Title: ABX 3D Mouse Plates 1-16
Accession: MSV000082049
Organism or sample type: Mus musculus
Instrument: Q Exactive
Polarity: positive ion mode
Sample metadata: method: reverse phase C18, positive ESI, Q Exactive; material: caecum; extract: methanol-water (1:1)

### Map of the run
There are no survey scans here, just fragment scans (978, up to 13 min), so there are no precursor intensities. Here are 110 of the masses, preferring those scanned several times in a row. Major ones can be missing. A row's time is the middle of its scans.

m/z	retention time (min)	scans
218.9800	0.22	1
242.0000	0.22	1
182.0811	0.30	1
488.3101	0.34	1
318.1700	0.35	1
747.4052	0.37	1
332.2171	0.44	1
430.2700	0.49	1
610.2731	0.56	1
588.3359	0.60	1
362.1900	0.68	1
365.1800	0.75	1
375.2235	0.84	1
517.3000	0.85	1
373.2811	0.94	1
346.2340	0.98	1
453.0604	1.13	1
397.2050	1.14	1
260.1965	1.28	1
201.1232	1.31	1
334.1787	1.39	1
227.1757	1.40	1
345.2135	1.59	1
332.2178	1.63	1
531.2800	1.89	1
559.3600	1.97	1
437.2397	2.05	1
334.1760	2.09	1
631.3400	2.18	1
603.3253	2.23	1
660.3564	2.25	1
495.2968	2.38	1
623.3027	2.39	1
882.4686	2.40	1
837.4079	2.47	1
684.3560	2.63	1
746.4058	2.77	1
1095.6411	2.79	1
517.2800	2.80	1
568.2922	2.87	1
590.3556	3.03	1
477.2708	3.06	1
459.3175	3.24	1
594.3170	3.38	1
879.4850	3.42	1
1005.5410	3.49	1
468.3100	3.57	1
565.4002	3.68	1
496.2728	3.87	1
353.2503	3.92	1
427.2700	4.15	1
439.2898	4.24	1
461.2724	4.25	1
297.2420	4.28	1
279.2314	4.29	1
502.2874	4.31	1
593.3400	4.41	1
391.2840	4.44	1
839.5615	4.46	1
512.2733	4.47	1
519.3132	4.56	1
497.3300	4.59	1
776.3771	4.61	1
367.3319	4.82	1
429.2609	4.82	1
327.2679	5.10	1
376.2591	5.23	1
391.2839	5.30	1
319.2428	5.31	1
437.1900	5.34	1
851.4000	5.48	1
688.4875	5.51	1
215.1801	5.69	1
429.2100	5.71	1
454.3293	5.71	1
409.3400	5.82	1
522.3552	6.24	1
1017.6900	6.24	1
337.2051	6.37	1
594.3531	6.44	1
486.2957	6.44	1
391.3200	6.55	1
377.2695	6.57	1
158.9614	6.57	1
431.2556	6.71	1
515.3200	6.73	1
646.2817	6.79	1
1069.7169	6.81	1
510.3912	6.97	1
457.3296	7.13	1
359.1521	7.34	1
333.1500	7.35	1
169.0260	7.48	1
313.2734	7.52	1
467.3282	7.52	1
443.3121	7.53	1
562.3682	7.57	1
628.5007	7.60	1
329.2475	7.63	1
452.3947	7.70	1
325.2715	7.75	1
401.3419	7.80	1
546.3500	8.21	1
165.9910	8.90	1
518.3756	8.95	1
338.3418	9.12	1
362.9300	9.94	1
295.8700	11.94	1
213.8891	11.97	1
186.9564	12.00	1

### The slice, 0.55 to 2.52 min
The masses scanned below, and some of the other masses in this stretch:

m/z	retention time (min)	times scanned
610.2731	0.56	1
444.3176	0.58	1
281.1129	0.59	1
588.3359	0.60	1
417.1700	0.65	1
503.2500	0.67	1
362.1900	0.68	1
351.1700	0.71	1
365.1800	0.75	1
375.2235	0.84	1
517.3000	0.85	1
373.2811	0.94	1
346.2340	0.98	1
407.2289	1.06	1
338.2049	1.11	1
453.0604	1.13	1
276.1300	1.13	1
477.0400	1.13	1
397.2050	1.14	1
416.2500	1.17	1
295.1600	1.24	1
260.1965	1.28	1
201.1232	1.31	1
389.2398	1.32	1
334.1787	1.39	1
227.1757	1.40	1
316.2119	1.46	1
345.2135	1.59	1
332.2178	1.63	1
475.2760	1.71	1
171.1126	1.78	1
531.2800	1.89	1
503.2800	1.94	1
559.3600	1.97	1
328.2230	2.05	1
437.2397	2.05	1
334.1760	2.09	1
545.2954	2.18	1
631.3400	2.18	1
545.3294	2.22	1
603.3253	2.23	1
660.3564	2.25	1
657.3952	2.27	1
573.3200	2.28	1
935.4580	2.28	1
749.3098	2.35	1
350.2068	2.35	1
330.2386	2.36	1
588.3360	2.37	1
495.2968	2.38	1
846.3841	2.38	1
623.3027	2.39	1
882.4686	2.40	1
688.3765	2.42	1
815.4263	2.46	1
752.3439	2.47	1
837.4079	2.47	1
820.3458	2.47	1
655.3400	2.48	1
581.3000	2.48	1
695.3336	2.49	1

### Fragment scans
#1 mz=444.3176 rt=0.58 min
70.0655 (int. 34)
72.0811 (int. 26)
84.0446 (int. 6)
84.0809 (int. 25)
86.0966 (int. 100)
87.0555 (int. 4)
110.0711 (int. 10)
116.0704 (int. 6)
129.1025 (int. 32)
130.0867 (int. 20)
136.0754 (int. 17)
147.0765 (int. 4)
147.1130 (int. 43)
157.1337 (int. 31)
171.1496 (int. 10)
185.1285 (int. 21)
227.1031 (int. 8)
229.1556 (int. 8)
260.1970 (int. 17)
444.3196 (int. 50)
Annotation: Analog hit: isoleucylisoleucyllysine | CCC(C)C(N)C(=O)NC(C(=O)NC(CCCCN)C(=O)O)C(C)CC | [M+H]+ | delta +71.0371 | +C3H5NO. Likely C21H41N5O5, observed as [M+H]+. The scaffold is a hypothesis.
Annotated peaks: 444.3196: C21H42N5O5+ precursor | 260.1970: C12H26N3O3+ | 157.1337: C8H17N2O+ | 147.1130: C6H15N2O2+ | 136.0754: C8H10NO+ | 130.0867: C6H12NO2+ | 129.1025: C6H13N2O+ | 116.0704: C5H10NO2+ | 110.0711: C5H8N3+ | 86.0966: C5H12N+ | 84.0809: C5H10N+ | 84.0446: C4H6NO+ | 72.0811: C4H10N+ | 70.0655: C4H8N+

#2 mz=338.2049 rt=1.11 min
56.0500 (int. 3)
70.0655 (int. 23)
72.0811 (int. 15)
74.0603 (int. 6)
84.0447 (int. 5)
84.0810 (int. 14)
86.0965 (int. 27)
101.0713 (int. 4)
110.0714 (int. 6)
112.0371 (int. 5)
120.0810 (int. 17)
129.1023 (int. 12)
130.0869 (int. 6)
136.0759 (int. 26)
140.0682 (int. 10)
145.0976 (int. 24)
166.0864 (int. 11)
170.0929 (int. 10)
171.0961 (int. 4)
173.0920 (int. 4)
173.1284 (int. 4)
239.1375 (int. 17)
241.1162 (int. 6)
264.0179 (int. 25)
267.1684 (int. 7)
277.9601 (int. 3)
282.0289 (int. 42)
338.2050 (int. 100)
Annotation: Likely formula C15H29N3O4 ([M+Na]+, ion C15H29N3NaO4+). A better scan would help confirm this. Confidence 0.83.
Annotated peaks: 338.2050: C15H29N3NaO4+ precursor | 267.1684: C12H24N2NaO3+ | 241.1162: C9H18N2NaO4+ | 239.1375: C10H20N2NaO3+ | 173.1284: C8H17N2O2+ | 173.0920: C7H13N2O3+ | 170.0929: C7H12N3O2+ | 166.0864: C9H12NO2+ | 145.0976: C6H13N2O2+ | 140.0682: C5H11NNaO2+ | 136.0759: C8H10NO+ | 130.0869: C6H12NO2+ | 129.1023: C6H13N2O+ | 120.0810: C8H10N+ | 112.0371: C3H7NNaO2+ | 110.0714: C5H8N3+ | 101.0713: C4H9N2O+ | 86.0965: C5H12N+ | 84.0810: C5H10N+ | 84.0447: C4H6NO+ | 74.0603: C3H8NO+ | 72.0811: C4H10N+ | 70.0655: C4H8N+ | 56.0500: C3H6N+

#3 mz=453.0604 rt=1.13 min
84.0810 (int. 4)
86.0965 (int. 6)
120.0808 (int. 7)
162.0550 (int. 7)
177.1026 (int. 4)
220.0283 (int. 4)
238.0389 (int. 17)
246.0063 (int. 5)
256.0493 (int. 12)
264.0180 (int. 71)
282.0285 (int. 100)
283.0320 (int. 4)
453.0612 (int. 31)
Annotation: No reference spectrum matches. Formula candidates: C18H17N2O10S+ 0.76. Top candidate: [M+H]+ of C18H16N2O10S. Under C18H17N2O10S+: fragments: 282.0285 C8H12NO8S+, 264.0180 C8H10NO7S+, 246.0063 C8H8NO6S+, 220.0283 C7H10NO5S+, 177.1026 C10H13N2O+, 162.0550 C9H8NO2+, 120.0808 C8H10N+, 84.0810 C5H10N+.

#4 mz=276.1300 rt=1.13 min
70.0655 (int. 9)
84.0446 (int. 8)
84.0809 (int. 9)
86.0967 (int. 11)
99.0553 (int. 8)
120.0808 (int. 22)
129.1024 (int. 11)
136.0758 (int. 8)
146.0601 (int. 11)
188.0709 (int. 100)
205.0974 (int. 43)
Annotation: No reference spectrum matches. Formula: undetermined. Small ions: 136.0758 C8H10NO+, 120.0808 C8H10N+, 99.0553 C4H7N2O+, 70.0655 C4H8N+. Possible markers: 120.0808 (phenylalanine immonium).

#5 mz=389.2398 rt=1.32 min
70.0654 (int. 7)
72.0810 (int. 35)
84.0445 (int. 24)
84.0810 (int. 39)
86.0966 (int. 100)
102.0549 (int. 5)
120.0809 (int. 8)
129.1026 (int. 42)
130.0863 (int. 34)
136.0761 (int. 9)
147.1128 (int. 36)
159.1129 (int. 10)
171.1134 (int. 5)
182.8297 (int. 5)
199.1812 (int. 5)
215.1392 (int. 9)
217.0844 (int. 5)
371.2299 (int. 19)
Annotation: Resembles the [M+H]+ spectrum of isoleucyl-lysine (CCC(C)C(N)C(=O)NC(CCCCN)C(=O)O, m/z 260.1969); the precursor differs by +C5H7NO3. Likely C17H32N4O6, observed as [M+H]+. Treat the relationship as a lead only.
Annotated peaks: 371.2299: C17H31N4O5+ | 215.1392: C10H19N2O3+ | 147.1128: C6H15N2O2+ | 130.0863: C6H12NO2+ | 129.1026: C6H13N2O+ | 120.0809: C8H10N+ | 102.0549: C4H8NO2+ | 86.0966: C5H12N+ | 84.0810: C5H10N+ | 84.0445: C4H6NO+ | 72.0810: C4H10N+ | 70.0654: C4H8N+

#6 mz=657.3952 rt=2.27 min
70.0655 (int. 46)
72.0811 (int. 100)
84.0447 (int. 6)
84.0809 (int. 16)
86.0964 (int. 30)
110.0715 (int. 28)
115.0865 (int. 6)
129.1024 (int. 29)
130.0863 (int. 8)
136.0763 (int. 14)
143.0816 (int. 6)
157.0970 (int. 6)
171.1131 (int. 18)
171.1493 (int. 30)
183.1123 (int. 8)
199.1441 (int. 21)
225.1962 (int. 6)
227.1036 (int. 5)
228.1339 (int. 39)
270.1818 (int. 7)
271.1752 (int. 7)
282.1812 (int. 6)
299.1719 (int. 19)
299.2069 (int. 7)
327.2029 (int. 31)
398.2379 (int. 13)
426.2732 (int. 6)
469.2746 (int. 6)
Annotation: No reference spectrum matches. Formula: undetermined. Small ions: 171.1493 C9H19N2O+, 171.1131 C8H15N2O2+, 143.0816 C6H11N2O2+, 136.0763 C8H10NO+, 130.0863 C6H12NO2+, 129.1024 C6H13N2O+, 115.0865 C5H11N2O+, 110.0715 C5H8N3+, 86.0964 C5H12N+, 84.0809 C5H10N+, 84.0447 C4H6NO+, 72.0811 C4H10N+, 70.0655 C4H8N+. Possible markers: 110.0715 (histidine immonium), 86.0964 (leucine or isoleucine immonium), 84.0809 (lysine or pipecolate immonium).

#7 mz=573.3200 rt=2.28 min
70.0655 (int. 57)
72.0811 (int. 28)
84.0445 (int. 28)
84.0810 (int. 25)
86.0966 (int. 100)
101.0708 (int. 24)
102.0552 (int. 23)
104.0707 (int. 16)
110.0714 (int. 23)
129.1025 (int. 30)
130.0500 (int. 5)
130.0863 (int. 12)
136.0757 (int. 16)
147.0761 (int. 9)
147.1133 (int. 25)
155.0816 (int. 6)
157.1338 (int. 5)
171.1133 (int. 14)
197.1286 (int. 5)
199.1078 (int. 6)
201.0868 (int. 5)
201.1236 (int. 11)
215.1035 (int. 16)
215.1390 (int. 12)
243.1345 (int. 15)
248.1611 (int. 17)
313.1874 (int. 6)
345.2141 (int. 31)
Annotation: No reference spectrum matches. Formula candidates: C28H49N2O8S+ 0.12. Small ions: 171.1133 C8H15N2O2+, 157.1338 C8H17N2O+, 155.0816 C7H11N2O2+, 147.1133 C6H15N2O2+, 147.0761 C5H11N2O3+, 136.0757 C8H10NO+, 130.0863 C6H12NO2+, 130.0500 C5H8NO3+, 129.1025 C6H13N2O+, 110.0714 C5H8N3+, 104.0707 C4H10NO2+, 102.0552 C4H8NO2+, 101.0708 C4H9N2O+, 86.0966 C5H12N+, 84.0810 C5H10N+, 84.0445 C4H6NO+, 72.0811 C4H10N+, 70.0655 C4H8N+. Possible markers: 136.0757 (tyrosine immonium), 110.0714 (histidine immonium), 86.0966 (leucine or isoleucine immonium).

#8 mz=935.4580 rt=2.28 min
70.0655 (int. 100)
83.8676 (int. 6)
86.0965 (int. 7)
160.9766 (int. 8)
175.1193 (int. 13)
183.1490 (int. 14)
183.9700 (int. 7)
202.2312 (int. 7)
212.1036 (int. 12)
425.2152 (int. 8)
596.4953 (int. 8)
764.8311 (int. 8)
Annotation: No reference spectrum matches. Formula: undetermined. Small ions: 86.0965 C5H12N+, 70.0655 C4H8N+. Possible markers: 70.0655 (proline immonium).

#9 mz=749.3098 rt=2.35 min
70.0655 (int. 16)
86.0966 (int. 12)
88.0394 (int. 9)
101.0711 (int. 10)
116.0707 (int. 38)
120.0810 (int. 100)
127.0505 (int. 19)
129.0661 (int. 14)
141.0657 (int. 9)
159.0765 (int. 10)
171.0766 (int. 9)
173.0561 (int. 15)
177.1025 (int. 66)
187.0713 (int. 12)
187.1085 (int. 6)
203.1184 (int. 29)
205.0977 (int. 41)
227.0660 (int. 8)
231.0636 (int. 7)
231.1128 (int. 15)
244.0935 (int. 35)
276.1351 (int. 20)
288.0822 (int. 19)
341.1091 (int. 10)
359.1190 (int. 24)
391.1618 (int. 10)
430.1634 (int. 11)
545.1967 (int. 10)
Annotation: Tentative composition C32H45N8O13+. Confidence 0.58.
Annotated peaks: 276.1351: C14H18N3O3+ | 231.1128: C13H15N2O2+ | 231.0636: C9H7N6O2+ | 227.0660: C9H11N2O5+ | 205.0977: C11H13N2O2+ | 203.1184: C12H15N2O+ | 187.1085: C8H15N2O3+ | 187.0713: C7H11N2O4+ | 177.1025: C10H13N2O+ | 173.0561: C6H9N2O4+ | 171.0766: C7H11N2O3+ | 159.0765: C6H11N2O3+ | 141.0657: C6H9N2O2+ | 129.0661: C5H9N2O2+ | 127.0505: C5H7N2O2+ | 120.0810: C8H10N+ | 116.0707: C5H10NO2+ | 101.0711: C4H9N2O+ | 88.0394: C3H6NO2+ | 86.0966: C5H12N+ | 70.0655: C4H8N+

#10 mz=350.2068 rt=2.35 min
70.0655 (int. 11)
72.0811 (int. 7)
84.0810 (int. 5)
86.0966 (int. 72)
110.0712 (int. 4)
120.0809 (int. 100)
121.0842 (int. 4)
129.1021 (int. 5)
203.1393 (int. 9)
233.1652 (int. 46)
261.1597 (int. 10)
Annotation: Tentatively Phe-Ile-Ala, CCC(C)C(NC(=O)C(N)Cc1ccccc1)C(=O)NC(C)C(=O)O or a related isomer (C18H27N3O4, [M+H]+). Confidence 0.52. Class: Polypeptides.
Annotated peaks: 261.1597: C15H21N2O2+ | 233.1652: C14H21N2O+ | 203.1393: C9H19N2O3+ | 129.1021: C6H13N2O+ | 120.0809: C8H10N+ | 110.0712: C5H8N3+ | 86.0966: C5H12N+ | 84.0810: C5H10N+ | 72.0811: C4H10N+ | 70.0655: C4H8N+
Candidates for C18H27N3O4 [M+H]+, with the chance of each: Phe-Ile-Ala, CCC(C)C(NC(=O)C(N)Cc1ccccc1)C(=O)NC(C)C(=O)O: 0.07 | Leu-Phe-Ala, CC(C)CC(N)C(=O)NC(Cc1ccccc1)C(=O)NC(C)C(=O)O: 0.06 | Ile-Phe-Ala, CCC(C)C(N)C(=O)NC(Cc1ccccc1)C(=O)NC(C)C(=O)O: 0.04 | Phe-Ala-Ile, CCC(C)C(NC(=O)C(C)NC(=O)C(N)Cc1ccccc1)C(=O)O: 0.03 | none of these: 0.80

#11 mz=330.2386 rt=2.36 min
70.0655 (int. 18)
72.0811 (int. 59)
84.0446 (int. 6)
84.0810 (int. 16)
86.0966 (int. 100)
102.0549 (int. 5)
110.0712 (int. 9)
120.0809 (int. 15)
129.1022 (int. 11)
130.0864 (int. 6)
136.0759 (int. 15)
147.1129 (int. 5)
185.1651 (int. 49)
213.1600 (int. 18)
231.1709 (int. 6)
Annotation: Likely formula C16H31N3O4 ([M+H]+, ion C16H32N3O4+). Confidence 0.98.
Annotated peaks: 231.1709: C11H23N2O3+ | 213.1600: C11H21N2O2+ | 185.1651: C10H21N2O+ | 147.1129: C6H15N2O2+ | 136.0759: C8H10NO+ | 130.0864: C6H12NO2+ | 129.1022: C6H13N2O+ | 120.0809: C8H10N+ | 110.0712: C5H8N3+ | 102.0549: C4H8NO2+ | 86.0966: C5H12N+ | 84.0810: C5H10N+ | 84.0446: C4H6NO+ | 72.0811: C4H10N+ | 70.0655: C4H8N+
Candidates for C16H31N3O4 [M+H]+, with the chance of each: Leu-Val-Val, CC(C)CC(N)C(=O)NC(C(=O)NC(C(=O)O)C(C)C)C(C)C: 0.11 | Ile-Val-Val, CCC(C)C(N)C(=O)NC(C(=O)NC(C(=O)O)C(C)C)C(C)C: 0.05 | Val-Ile-Val, CCC(C)C(NC(=O)C(N)C(C)C)C(=O)NC(C(=O)O)C(C)C: 0.05 | Val-Leu-Val, CC(C)CC(NC(=O)C(N)C(C)C)C(=O)NC(C(=O)O)C(C)C: 0.03 | none of these: 0.76

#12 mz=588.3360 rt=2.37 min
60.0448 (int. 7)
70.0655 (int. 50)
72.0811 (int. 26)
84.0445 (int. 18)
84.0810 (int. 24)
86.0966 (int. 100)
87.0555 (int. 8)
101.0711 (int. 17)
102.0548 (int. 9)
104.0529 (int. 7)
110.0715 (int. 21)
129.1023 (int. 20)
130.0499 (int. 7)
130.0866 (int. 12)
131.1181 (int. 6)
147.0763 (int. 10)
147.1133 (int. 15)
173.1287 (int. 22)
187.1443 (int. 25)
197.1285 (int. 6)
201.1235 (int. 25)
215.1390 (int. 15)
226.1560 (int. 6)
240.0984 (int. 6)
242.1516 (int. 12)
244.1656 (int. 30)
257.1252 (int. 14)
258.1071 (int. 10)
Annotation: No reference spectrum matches. Formula: undetermined. Small ions: 173.1287 C8H17N2O2+, 147.1133 C6H15N2O2+, 147.0763 C5H11N2O3+, 131.1181 C6H15N2O+, 130.0866 C6H12NO2+, 130.0499 C5H8NO3+, 129.1023 C6H13N2O+, 110.0715 C5H8N3+, 102.0548 C4H8NO2+, 101.0711 C4H9N2O+, 87.0555 C3H7N2O+, 86.0966 C5H12N+, 84.0810 C5H10N+, 84.0445 C4H6NO+, 72.0811 C4H10N+, 70.0655 C4H8N+, 60.0448 C2H6NO+. Possible markers: 110.0715 (histidine immonium), 86.0966 (leucine or isoleucine immonium), 84.0810 (lysine or pipecolate immonium).

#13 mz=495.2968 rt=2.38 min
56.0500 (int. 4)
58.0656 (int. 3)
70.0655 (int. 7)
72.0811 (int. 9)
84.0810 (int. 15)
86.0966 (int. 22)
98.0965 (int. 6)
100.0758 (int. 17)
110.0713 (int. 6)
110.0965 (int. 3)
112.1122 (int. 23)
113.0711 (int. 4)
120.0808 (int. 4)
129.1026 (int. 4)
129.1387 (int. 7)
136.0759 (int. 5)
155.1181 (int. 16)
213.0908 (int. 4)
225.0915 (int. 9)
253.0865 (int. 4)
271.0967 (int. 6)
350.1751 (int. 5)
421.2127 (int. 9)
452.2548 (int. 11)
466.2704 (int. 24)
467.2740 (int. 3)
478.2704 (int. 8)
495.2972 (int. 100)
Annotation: Likely formula C28H38N4O4 ([M+H]+, ion C28H39N4O4+). Confidence 0.84.
Annotated peaks: 495.2972: C28H39N4O4+ precursor | 478.2704: C28H36N3O4+ | 466.2704: C27H36N3O4+ | 452.2548: C26H34N3O4+ | 421.2127: C25H29N2O4+ | 350.1751: C22H24NO3+ | 271.0967: C16H15O4+ | 253.0865: C16H13O3+ | 225.0915: C15H13O2+ | 213.0908: C14H13O2+ | 155.1181: C8H15N2O+ | 136.0759: C8H10NO+ | 129.1387: C7H17N2+ | 129.1026: C6H13N2O+ | 120.0808: C8H10N+ | 113.0711: C5H9N2O+ | 112.1122: C7H14N+ | 110.0965: C7H12N+ | 110.0713: C5H8N3+ | 100.0758: C5H10NO+ | 98.0965: C6H12N+ | 86.0966: C5H12N+ | 84.0810: C5H10N+ | 72.0811: C4H10N+ | 70.0655: C4H8N+ | 58.0656: C3H8N+ | 56.0500: C3H6N+
Candidates for C28H38N4O4 [M+H]+, with the chance of each: O=C1CC2NCCCNCCCCN(CCCN1)C(=O)CCc1ccc(O)c(c1)Oc1ccc2cc1 (in silico): 0.17 | none of these: 0.83

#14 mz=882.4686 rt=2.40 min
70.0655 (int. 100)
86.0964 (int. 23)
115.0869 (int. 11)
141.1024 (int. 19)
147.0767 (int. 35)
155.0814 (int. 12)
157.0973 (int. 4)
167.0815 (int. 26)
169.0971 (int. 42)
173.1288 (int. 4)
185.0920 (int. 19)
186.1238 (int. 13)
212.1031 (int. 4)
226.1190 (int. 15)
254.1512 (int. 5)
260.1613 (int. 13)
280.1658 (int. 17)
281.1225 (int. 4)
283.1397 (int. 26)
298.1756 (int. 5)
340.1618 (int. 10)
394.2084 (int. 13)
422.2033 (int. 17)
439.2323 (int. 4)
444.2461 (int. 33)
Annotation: Tentative composition C38H64N11O13+. Confidence 0.50.
Annotated peaks: 298.1756: C14H24N3O4+ | 280.1658: C14H22N3O3+ | 254.1512: C12H20N3O3+ | 226.1190: C10H16N3O3+ | 212.1031: C9H14N3O3+ | 186.1238: C8H16N3O2+ | 185.0920: C8H13N2O3+ | 173.1288: C8H17N2O2+ | 169.0971: C8H13N2O2+ | 167.0815: C8H11N2O2+ | 157.0973: C7H13N2O2+ | 155.0814: C7H11N2O2+ | 147.0767: C5H11N2O3+ | 141.1024: C7H13N2O+ | 115.0869: C5H11N2O+ | 86.0964: C5H12N+ | 70.0655: C4H8N+

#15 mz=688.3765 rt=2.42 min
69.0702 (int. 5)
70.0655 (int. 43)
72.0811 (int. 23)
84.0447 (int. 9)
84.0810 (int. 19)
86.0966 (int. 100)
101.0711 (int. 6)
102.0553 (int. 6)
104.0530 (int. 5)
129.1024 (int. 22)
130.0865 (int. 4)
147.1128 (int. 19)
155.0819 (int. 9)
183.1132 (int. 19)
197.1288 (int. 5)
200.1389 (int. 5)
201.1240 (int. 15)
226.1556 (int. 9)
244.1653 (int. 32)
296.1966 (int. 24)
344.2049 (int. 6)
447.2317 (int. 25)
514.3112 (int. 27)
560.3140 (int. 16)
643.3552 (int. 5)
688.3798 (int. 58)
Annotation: Likely formula C30H51N9O8 ([M+Na]+, ion C30H51N9NaO8+). Another ion of the same compound would help confirm this. Confidence 0.87.
Annotated peaks: 688.3798: C30H51N9NaO8+ precursor | 643.3552: C29H48N8NaO7+ | 296.1966: C15H26N3O3+ | 244.1653: C11H22N3O3+ | 226.1556: C11H20N3O2+ | 201.1240: C9H17N2O3+ | 200.1389: C9H18N3O2+ | 197.1288: C10H17N2O2+ | 183.1132: C9H15N2O2+ | 155.0819: C7H11N2O2+ | 147.1128: C6H15N2O2+ | 130.0865: C6H12NO2+ | 129.1024: C6H13N2O+ | 102.0553: C4H8NO2+ | 101.0711: C4H9N2O+ | 86.0966: C5H12N+ | 84.0810: C5H10N+ | 84.0447: C4H6NO+ | 72.0811: C4H10N+ | 70.0655: C4H8N+ | 69.0702: C5H9+

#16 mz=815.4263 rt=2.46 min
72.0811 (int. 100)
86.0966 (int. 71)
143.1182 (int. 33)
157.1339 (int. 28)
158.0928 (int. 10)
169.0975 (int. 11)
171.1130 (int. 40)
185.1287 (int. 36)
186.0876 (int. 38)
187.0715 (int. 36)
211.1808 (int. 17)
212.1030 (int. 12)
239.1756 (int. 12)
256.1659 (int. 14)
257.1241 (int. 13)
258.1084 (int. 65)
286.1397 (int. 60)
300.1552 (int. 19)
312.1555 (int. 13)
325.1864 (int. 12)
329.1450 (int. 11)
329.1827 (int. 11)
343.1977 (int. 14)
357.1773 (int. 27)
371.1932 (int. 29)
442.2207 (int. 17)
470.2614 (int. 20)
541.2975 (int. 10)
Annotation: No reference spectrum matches. Formula: undetermined. Small ions: 171.1130 C8H15N2O2+, 169.0975 C8H13N2O2+, 158.0928 C6H12N3O2+, 157.1339 C8H17N2O+, 143.1182 C7H15N2O+, 86.0966 C5H12N+, 72.0811 C4H10N+. Possible markers: 86.0966 (leucine or isoleucine immonium).

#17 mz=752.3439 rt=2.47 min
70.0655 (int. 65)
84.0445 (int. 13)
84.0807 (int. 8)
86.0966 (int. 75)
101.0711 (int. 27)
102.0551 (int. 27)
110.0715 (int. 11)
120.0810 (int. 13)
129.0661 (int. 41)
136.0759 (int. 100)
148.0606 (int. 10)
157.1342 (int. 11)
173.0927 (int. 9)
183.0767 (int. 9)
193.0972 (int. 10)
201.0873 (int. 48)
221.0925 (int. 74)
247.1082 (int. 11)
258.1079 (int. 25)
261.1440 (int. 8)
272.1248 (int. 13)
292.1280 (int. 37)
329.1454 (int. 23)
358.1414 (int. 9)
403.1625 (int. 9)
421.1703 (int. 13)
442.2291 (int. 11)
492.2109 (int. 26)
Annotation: Likely formula C33H49N7O13 ([M+H]+, ion C33H50N7O13+). Confidence 0.89.
Annotated peaks: 421.1703: C18H29O11+ | 403.1625: C19H23N4O6+ | 261.1440: C11H21N2O5+ | 258.1079: C10H16N3O5+ | 247.1082: C13H15N2O3+ | 221.0925: C11H13N2O3+ | 201.0873: C8H13N2O4+ | 193.0972: C10H13N2O2+ | 183.0767: C8H11N2O3+ | 173.0927: C7H13N2O3+ | 157.1342: C8H17N2O+ | 148.0606: C5H10NO4+ | 136.0759: C8H10NO+ | 129.0661: C5H9N2O2+ | 120.0810: C8H10N+ | 110.0715: C5H8N3+ | 102.0551: C4H8NO2+ | 101.0711: C4H9N2O+ | 86.0966: C5H12N+ | 84.0807: C5H10N+ | 84.0445: C4H6NO+ | 70.0655: C4H8N+
Candidates for C33H49N7O13 [M+H]+, with the chance of each: CC(C)CC(NC(=O)C(C)NC(=O)C(CCC(=O)O)NC(=O)C(C)NC(=O)CNC(=O)C(N)Cc1ccc(O)cc1)C(=O)NC(CCC(=O)O)C(=O)O (in silico): 0.07 | CCC(C)C(NC(=O)C(C)NC(=O)C(CCC(=O)O)NC(=O)C(C)NC(=O)CNC(=O)C(N)Cc1ccc(O)cc1)C(=O)NC(CCC(=O)O)C(=O)O (in silico): 0.03 | none of these: 0.90

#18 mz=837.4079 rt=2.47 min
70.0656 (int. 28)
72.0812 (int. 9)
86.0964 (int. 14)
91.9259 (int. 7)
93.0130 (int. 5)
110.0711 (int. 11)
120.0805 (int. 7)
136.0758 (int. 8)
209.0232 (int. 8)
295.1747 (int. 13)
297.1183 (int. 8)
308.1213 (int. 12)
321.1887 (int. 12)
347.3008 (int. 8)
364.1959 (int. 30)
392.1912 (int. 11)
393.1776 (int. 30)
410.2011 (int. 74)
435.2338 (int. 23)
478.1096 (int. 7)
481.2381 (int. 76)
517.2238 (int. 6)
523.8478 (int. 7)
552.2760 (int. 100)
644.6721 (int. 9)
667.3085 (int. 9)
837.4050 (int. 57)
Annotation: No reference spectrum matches. Formula: undetermined. Small ions: 136.0758 C8H10NO+, 120.0805 C8H10N+, 110.0711 C5H8N3+, 86.0964 C5H12N+, 72.0812 C4H10N+, 70.0656 C4H8N+. Possible markers: 70.0656 (proline immonium).

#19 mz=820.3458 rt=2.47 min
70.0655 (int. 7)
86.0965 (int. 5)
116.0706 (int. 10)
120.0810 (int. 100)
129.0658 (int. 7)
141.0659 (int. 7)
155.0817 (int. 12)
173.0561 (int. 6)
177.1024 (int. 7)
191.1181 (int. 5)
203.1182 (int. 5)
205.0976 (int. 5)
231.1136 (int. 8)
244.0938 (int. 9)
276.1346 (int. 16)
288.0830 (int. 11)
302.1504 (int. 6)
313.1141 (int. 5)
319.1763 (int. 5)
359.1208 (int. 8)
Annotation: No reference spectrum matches. Formula: undetermined. Small ions: 173.0561 C6H9N2O4+, 155.0817 C7H11N2O2+, 141.0659 C6H9N2O2+, 129.0658 C5H9N2O2+, 120.0810 C8H10N+, 116.0706 C5H10NO2+, 70.0655 C4H8N+. Possible markers: 120.0810 (phenylalanine immonium).

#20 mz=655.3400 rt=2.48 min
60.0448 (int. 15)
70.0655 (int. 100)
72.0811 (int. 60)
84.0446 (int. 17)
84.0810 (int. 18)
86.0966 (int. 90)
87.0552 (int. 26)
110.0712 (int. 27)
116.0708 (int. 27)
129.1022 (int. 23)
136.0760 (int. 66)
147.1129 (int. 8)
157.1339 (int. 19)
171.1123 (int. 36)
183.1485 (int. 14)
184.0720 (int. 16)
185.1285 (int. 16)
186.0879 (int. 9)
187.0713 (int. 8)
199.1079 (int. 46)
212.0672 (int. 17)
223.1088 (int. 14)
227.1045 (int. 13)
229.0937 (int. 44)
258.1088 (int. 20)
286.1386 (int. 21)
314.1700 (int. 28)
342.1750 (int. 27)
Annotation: Likely formula C28H46N8O10 ([M+H]+, ion C28H47N8O10+). Confidence 0.74.
Annotated peaks: 258.1088: C10H16N3O5+ | 229.0937: C8H13N4O4+ | 227.1045: C11H11N6+ | 223.1088: C11H15N2O3+ | 212.0672: C8H10N3O4+ | 199.1079: C9H15N2O3+ | 187.0713: C7H11N2O4+ | 186.0879: C7H12N3O3+ | 185.1285: C9H17N2O2+ | 171.1123: C8H15N2O2+ | 157.1339: C8H17N2O+ | 147.1129: C6H15N2O2+ | 136.0760: C8H10NO+ | 129.1022: C6H13N2O+ | 116.0708: C5H10NO2+ | 110.0712: C5H8N3+ | 87.0552: C3H7N2O+ | 86.0966: C5H12N+ | 84.0810: C5H10N+ | 84.0446: C4H6NO+ | 72.0811: C4H10N+ | 70.0655: C4H8N+ | 60.0448: C2H6NO+

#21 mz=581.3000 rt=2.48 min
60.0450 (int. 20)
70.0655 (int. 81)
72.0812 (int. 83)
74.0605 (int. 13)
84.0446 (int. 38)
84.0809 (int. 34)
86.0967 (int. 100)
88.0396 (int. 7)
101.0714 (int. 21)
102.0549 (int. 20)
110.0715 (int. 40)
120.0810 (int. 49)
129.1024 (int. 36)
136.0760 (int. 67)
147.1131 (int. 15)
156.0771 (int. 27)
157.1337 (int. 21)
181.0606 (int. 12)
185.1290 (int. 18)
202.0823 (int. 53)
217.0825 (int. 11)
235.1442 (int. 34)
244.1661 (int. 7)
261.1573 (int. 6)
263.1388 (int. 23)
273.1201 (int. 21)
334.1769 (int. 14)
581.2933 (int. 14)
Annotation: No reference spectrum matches. Formula candidates: C28H45N4O7S+ 0.15. Small ions: 157.1337 C8H17N2O+, 156.0771 C6H10N3O2+, 147.1131 C6H15N2O2+, 136.0760 C8H10NO+, 129.1024 C6H13N2O+, 120.0810 C8H10N+, 110.0715 C5H8N3+, 102.0549 C4H8NO2+, 101.0714 C4H9N2O+, 88.0396 C3H6NO2+, 86.0967 C5H12N+, 84.0809 C5H10N+, 84.0446 C4H6NO+, 74.0605 C3H8NO+, 72.0812 C4H10N+, 70.0655 C4H8N+, 60.0450 C2H6NO+. Possible markers: 136.0760 (tyrosine immonium), 120.0810 (phenylalanine immonium), 110.0715 (histidine immonium).

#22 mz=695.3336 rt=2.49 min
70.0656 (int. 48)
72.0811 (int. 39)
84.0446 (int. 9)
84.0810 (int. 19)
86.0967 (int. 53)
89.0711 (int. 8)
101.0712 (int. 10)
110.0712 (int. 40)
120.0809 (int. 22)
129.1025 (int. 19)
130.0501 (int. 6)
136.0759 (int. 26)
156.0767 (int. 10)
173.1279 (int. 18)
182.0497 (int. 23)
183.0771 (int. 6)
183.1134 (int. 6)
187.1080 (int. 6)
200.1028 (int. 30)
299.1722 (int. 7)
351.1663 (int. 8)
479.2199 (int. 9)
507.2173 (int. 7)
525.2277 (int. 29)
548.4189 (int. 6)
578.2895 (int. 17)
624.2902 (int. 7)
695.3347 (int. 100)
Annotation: Tentative composition C28H48N8NaO11+. Another ion of the same compound would help confirm this. Confidence 0.65.
Annotated peaks: 695.3347: C28H48N8NaO11+ precursor | 200.1028: C8H14N3O3+ | 187.1080: C8H15N2O3+ | 183.1134: C9H15N2O2+ | 183.0771: C8H11N2O3+ | 173.1279: C8H17N2O2+ | 156.0767: C6H10N3O2+ | 136.0759: C8H10NO+ | 130.0501: C5H8NO3+ | 129.1025: C6H13N2O+ | 120.0809: C8H10N+ | 110.0712: C5H8N3+ | 101.0712: C4H9N2O+ | 89.0711: C3H9N2O+ | 86.0967: C5H12N+ | 84.0810: C5H10N+ | 84.0446: C4H6NO+ | 72.0811: C4H10N+ | 70.0656: C4H8N+

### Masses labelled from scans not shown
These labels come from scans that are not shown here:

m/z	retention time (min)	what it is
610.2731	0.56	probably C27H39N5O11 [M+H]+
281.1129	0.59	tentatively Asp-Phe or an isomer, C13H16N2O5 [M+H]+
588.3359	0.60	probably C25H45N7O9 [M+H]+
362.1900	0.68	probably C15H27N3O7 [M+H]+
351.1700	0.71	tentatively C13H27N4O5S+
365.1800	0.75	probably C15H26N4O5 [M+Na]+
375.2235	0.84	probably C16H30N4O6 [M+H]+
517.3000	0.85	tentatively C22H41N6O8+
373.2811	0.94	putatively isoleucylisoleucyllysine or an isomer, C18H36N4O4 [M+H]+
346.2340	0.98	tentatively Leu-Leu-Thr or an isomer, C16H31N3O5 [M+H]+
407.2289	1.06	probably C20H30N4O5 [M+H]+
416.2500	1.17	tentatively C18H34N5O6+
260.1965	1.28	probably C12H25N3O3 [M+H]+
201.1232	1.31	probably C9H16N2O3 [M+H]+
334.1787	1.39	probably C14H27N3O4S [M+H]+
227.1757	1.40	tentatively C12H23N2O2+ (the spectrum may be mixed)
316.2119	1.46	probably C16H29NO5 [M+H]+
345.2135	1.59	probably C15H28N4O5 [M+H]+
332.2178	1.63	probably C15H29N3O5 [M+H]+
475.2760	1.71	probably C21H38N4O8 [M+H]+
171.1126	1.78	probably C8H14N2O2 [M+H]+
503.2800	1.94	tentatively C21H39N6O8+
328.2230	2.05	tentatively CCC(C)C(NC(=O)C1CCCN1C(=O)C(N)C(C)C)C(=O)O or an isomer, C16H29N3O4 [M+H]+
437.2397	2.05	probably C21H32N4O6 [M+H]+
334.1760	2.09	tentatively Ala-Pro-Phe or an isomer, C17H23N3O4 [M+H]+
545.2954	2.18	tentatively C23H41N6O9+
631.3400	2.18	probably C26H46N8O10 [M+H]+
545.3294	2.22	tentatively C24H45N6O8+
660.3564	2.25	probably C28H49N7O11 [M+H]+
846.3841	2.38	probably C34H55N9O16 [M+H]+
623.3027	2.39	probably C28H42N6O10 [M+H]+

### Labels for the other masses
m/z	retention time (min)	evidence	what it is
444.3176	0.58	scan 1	probably C21H41N5O5 [M+H]+
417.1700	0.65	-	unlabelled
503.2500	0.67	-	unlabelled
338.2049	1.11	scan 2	probably C15H29N3O4 [M+Na]+
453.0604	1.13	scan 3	unlabelled
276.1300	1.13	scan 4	unlabelled
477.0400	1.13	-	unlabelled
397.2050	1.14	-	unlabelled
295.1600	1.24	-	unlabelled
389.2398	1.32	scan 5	probably C17H32N4O6 [M+H]+
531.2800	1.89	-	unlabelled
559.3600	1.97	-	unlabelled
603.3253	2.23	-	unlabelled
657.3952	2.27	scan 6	unlabelled
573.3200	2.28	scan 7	unlabelled
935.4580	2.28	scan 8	unlabelled
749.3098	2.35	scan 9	tentatively C32H45N8O13+
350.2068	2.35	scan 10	tentatively Phe-Ile-Ala or an isomer, C18H27N3O4 [M+H]+
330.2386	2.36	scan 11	probably C16H31N3O4 [M+H]+
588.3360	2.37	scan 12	unlabelled
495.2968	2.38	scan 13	probably C28H38N4O4 [M+H]+
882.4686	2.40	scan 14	tentatively C38H64N11O13+
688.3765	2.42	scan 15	probably C30H51N9O8 [M+Na]+
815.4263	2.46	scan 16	unlabelled
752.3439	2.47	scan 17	probably C33H49N7O13 [M+H]+
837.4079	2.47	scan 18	unlabelled
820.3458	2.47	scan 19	unlabelled
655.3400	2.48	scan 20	probably C28H46N8O10 [M+H]+
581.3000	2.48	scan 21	unlabelled
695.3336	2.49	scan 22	tentatively C28H48N8NaO11+